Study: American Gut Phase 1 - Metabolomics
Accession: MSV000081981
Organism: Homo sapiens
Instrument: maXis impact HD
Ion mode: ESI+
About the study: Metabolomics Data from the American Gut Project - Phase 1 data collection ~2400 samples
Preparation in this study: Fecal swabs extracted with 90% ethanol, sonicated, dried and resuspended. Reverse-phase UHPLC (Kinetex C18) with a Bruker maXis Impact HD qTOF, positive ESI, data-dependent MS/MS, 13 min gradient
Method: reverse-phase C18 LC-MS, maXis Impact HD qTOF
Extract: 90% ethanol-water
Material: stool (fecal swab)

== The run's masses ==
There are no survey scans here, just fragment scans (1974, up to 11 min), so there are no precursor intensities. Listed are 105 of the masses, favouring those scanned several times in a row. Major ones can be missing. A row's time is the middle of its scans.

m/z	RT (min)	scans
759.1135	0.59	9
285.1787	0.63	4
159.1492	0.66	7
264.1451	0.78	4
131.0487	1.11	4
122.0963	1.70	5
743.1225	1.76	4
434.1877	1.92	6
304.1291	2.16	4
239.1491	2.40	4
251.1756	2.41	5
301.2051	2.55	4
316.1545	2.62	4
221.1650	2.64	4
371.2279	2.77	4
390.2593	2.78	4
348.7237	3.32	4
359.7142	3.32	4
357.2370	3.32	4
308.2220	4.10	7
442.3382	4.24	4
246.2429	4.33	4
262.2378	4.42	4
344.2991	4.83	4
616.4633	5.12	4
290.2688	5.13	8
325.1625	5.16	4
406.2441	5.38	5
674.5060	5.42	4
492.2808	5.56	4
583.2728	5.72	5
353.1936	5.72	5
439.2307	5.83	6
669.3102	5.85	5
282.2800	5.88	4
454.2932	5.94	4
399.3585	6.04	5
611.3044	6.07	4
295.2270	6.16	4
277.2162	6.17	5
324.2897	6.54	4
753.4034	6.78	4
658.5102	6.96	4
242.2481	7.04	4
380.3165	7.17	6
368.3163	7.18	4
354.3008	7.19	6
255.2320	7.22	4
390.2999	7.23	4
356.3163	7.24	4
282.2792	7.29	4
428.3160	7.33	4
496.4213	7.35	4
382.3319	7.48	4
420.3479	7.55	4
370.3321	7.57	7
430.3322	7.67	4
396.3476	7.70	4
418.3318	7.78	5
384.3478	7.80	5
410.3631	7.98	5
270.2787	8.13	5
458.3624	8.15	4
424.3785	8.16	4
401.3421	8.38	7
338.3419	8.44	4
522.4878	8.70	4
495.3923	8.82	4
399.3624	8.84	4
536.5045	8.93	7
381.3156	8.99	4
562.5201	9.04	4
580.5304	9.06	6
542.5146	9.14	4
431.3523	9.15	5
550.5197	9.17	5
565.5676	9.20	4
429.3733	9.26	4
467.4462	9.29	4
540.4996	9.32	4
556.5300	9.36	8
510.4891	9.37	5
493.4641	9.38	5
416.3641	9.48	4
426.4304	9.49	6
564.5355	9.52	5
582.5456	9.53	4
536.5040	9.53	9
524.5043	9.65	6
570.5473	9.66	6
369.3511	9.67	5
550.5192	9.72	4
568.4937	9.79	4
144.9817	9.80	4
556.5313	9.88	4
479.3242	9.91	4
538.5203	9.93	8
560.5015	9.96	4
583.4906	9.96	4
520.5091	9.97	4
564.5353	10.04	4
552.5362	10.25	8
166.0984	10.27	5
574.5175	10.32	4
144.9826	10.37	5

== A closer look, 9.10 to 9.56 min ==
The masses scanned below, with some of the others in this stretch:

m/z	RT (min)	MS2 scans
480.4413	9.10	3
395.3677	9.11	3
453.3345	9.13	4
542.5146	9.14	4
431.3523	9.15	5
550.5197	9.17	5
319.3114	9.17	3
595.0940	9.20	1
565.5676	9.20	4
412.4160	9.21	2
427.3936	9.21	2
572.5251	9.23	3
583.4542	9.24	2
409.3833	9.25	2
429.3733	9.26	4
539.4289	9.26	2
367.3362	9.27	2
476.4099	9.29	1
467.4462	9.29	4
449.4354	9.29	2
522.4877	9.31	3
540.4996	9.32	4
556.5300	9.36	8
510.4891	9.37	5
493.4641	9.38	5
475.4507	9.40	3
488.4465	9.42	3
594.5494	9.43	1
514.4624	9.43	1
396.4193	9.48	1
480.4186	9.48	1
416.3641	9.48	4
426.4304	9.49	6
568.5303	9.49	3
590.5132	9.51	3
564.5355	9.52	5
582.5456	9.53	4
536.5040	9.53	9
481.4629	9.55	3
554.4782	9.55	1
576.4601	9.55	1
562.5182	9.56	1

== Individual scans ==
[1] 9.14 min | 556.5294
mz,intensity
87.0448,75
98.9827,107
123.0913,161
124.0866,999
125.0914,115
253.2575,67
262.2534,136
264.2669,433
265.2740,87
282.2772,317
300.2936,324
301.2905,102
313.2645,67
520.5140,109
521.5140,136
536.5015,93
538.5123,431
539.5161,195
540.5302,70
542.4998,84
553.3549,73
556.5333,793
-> Small ions: 124.0866 C6H10N3+, 123.0913 C7H11N2+.

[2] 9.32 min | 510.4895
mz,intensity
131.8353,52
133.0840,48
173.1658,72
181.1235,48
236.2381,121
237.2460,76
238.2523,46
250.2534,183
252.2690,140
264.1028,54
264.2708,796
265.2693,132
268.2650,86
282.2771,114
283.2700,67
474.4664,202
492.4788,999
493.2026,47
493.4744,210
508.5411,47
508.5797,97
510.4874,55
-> Likely the lipid Cer 32:1;O2 (C32H63NO3, [M+H]+). A better scan would help confirm this. Estimated probability 0.70.
Peaks:
- 510.4874 C32H64NO3+ precursor
- 492.4788 C32H62NO2+ (loss of H2O)
- 474.4664 C32H60NO+ (loss of 2 H2O)
- 252.2690 C17H34N+
- 250.2534 C17H32N+
- 238.2523 C16H32N+

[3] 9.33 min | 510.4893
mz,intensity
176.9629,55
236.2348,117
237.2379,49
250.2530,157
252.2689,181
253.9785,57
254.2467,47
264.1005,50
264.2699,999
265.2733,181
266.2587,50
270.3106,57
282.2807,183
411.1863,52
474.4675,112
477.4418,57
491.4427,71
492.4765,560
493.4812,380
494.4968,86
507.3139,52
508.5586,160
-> [M+H]+ of Cer 18:1;O2/14:0, C32H63NO3 (rule-based lipid annotation). Double-bond positions are not determined.
Peaks:
- 492.4765 C32H62NO2+ (loss of H2O)
- 474.4675 C32H60NO+ (loss of 2 H2O)
- 254.2467 C16H32NO+
- 252.2689 C17H34N+
- 250.2530 C17H32N+

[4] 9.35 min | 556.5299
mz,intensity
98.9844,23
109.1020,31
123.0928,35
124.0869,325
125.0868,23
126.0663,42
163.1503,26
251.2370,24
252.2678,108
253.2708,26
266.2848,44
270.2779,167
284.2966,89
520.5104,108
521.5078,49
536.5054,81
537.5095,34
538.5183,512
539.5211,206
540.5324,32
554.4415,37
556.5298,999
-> Ion C34H70NO4+, likely [M+H]+ of C34H69NO4; structure open.

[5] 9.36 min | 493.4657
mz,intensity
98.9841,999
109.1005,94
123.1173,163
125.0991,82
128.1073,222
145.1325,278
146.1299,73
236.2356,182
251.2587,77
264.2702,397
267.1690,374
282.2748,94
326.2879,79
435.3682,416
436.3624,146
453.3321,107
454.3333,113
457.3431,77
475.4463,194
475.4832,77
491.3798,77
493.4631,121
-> Small ions: 128.1073 C7H14NO+, 123.1173 C9H15+, 109.1005 C8H13+.

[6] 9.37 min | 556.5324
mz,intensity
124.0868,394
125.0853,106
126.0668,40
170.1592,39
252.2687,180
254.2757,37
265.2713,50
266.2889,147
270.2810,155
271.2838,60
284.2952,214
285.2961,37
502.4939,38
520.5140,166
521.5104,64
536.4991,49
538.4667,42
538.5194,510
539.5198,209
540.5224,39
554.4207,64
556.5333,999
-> Mass differences fit H2O to 538.5194. Small ions: 124.0868 C6H10N3+.

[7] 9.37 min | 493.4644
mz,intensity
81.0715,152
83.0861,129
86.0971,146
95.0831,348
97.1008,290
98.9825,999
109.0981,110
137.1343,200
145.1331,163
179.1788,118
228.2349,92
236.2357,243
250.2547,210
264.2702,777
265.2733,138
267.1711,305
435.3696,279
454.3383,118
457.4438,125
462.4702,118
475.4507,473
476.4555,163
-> Mass differences fit 2 H2O to 457.4438. Small ions: 145.1331 C7H17N2O+, 97.1008 C7H13+, 83.0861 C6H11+.

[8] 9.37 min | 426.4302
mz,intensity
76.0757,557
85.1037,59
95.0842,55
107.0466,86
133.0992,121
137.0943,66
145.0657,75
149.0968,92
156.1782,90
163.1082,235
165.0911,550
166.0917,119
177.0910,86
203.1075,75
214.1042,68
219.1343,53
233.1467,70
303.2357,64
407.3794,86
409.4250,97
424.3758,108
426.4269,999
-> Small ions: 165.0911 C10H13O2+, 76.0757 C3H10NO+.

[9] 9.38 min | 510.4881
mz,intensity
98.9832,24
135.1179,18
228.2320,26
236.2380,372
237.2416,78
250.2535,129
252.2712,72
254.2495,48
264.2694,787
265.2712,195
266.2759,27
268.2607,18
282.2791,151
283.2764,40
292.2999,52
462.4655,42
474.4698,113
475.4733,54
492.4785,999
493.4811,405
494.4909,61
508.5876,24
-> Level 3: Cer 32:1;O2 | C32H63NO3 | [M+H]+.
Peaks:
- 492.4785 C32H62NO2+ (loss of H2O)
- 462.4655 C31H60NO+ (loss of CH4O2)
- 292.2999 C20H38N+
- 282.2791 C18H36NO+
- 250.2535 C17H32N+

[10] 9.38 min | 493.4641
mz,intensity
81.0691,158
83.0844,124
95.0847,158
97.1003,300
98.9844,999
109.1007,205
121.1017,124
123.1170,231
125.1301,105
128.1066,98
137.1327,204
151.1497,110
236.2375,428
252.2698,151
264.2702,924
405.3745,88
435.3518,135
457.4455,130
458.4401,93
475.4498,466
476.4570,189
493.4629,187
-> Small ions: 137.1327 C10H17+, 128.1066 C7H14NO+, 123.1170 C9H15+, 121.1017 C9H13+, 109.1007 C8H13+, 95.0847 C7H11+, 81.0691 C6H9+.

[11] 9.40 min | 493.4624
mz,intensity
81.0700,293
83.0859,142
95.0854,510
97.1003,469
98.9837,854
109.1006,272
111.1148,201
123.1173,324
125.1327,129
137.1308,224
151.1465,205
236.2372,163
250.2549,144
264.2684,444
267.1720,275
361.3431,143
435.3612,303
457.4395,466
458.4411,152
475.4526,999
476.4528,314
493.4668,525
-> Mass differences fit 2 H2O to 457.4395. Small ions: 125.1327 C9H17+, 123.1173 C9H15+, 109.1006 C8H13+, 95.0854 C7H11+, 83.0859 C6H11+, 81.0700 C6H9+.

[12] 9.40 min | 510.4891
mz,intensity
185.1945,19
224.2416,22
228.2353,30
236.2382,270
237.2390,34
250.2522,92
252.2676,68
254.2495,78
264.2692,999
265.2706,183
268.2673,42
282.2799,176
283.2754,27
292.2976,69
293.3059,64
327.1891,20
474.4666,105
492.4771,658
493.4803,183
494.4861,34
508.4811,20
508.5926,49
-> ceramide; Cer 18:1;O2/14:0; C32H63NO3; [M+H]+.
Peaks:
- 492.4771 C32H62NO2+ (loss of H2O)
- 474.4666 C32H60NO+ (loss of 2 H2O)
- 282.2799 C18H36NO+
- 264.2692 C18H34N+
- 252.2676 C17H34N+
- 250.2522 C17H32N+

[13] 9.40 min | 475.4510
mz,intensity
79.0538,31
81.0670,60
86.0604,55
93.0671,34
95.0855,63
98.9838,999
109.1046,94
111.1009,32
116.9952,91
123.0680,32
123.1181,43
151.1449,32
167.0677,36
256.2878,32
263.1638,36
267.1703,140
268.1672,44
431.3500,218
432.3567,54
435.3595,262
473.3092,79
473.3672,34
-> Small ions: 95.0855 C7H11+, 86.0604 C4H8NO+.

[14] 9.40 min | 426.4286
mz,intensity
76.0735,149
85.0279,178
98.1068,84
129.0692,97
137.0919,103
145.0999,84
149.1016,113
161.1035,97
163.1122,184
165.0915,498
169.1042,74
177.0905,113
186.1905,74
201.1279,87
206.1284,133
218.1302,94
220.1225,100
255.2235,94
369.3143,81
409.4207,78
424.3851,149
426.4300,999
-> Ion formula probably C27H56NO2+. A better scan would help confirm this.

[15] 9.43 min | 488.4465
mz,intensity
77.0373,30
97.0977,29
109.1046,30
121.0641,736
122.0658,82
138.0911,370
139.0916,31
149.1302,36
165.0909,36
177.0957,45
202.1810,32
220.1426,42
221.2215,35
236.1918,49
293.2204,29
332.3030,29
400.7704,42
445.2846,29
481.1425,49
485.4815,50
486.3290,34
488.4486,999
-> Small ions: 138.0911 C8H12NO+. Formula candidates: C32H58NO2+, score 0.34.

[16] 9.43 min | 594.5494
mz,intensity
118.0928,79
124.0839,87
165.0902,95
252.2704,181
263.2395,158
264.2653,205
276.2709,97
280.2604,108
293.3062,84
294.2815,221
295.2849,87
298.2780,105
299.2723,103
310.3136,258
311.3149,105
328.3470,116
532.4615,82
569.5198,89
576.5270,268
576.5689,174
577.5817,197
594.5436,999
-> Unknown.

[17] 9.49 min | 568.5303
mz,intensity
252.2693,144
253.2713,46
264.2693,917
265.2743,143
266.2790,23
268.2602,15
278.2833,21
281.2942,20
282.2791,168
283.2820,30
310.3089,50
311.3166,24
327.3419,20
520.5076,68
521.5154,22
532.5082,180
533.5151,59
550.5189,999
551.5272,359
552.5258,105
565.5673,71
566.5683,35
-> Ion C35H70NO4+, likely [M+H]+ of C35H69NO4; structure open. Estimated probability 1.00. Likely class: Sphingolipids.
Peaks:
- 550.5189 C35H68NO3+ (loss of H2O)
- 532.5082 C35H66NO2+ (loss of 2 H2O)
- 520.5076 C34H66NO2+ (loss of CH4O2)
- 310.3089 C20H40NO+
- 282.2791 C18H36NO+
- 264.2693 C18H34N+
- 252.2693 C17H34N+

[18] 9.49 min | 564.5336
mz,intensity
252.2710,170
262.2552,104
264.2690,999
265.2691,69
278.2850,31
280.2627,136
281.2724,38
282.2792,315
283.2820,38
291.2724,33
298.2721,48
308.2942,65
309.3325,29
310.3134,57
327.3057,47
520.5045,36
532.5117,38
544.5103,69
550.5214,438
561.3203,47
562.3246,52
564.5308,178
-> ceramide; Cer 18:1;O2/18:1; C36H69NO3; [M+H]+. Double-bond positions are not determined.
Peaks:
- 564.5308 C36H70NO3+ precursor
- 308.2942 C20H38NO+
- 282.2792 C18H36NO+
- 280.2627 C18H34NO+
- 264.2690 C18H34N+

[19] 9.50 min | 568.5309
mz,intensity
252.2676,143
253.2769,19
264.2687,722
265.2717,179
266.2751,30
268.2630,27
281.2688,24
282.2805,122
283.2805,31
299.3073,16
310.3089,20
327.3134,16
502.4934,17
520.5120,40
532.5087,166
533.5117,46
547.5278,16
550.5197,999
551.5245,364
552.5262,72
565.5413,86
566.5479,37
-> Ion C35H70NO4+, likely [M+H]+ of C35H69NO4; structure open. Estimated probability 0.98. Likely class: Sphingolipids.
Peaks:
- 550.5197 C35H68NO3+ (loss of H2O)
- 532.5087 C35H66NO2+ (loss of 2 H2O)
- 264.2687 C18H34N+
- 252.2676 C17H34N+

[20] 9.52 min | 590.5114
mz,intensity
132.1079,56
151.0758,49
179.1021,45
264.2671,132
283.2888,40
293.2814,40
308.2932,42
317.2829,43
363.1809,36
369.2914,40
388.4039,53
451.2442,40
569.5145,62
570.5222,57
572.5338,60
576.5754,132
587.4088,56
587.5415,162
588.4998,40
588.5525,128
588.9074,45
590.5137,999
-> Appears at about the same time as scan 17, and together they fit one molecule, C35H69NO4, as [M+H]+ there and [M+Na]+ here. That would make the ion C35H69NNaO4+.

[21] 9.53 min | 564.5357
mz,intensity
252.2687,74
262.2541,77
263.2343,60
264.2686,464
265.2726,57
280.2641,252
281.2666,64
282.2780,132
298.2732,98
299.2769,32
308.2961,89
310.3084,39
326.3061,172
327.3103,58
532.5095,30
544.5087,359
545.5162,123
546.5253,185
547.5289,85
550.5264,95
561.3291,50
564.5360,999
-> The fragments point to ceramide: Cer 18:1;O2/18:1, C36H69NO3, [M+H]+.
Peaks:
- 564.5360 C36H70NO3+ precursor
- 546.5253 C36H68NO2+ (loss of H2O)
- 545.5162 C36H67NO2+•
- 532.5095 C35H66NO2+ (loss of CH4O)
- 326.3061 C20H40NO2+
- 298.2732 C18H36NO2+
- 282.2780 C18H36NO+
- 280.2641 C18H34NO+
- 264.2686 C18H34N+
- 252.2687 C17H34N+

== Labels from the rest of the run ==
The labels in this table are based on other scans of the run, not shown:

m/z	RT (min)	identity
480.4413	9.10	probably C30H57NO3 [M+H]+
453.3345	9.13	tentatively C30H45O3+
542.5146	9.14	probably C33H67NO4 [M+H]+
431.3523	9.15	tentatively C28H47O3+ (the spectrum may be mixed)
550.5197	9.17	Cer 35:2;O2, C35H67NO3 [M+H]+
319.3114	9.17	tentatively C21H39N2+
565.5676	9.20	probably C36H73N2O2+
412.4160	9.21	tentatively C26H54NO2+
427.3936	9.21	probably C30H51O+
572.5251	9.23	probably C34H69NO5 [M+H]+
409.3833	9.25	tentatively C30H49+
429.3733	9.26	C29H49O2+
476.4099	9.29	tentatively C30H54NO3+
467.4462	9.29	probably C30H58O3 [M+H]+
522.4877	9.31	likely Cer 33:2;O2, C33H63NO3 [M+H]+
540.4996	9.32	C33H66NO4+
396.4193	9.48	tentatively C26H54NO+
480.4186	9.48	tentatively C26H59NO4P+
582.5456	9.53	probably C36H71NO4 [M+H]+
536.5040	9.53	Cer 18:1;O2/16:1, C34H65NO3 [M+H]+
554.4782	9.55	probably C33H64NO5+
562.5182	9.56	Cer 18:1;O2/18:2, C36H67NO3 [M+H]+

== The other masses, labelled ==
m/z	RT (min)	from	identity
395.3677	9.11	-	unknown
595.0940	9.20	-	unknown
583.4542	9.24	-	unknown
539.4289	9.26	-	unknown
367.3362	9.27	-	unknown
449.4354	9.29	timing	probably [M+H-H2O]+ of the molecule that gives 467.4462 (C30H58O3)
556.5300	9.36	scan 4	probably C34H69NO4 [M+H]+
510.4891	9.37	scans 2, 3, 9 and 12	likely Cer 32:1;O2, C32H63NO3 [M+H]+
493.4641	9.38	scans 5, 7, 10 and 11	unknown
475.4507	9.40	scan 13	unknown
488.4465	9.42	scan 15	unknown
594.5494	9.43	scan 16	unknown
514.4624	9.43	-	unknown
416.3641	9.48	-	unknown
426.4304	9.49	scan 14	tentatively C27H56NO2+
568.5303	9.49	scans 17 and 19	probably C35H69NO4 [M+H]+
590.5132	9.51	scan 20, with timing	probably [M+Na]+ of the molecule that gives 568.5303 (C35H69NO4)
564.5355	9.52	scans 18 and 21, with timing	Cer 18:1;O2/18:1, C36H69NO3 [M+H]+, though it may just be [M+H-H2O]+ of the molecule that gives 582.5456 (C36H71NO4)
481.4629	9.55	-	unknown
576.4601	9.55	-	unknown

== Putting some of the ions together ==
- At 9.29 min, 2 masses probably come from one molecule, C30H58O3: 467.4462 [M+H]+ and 449.4354 [M+H-H2O]+.
- At 9.49 min, 2 masses probably come from one molecule, C35H69NO4: 568.5303 [M+H]+ and 590.5132 [M+Na]+.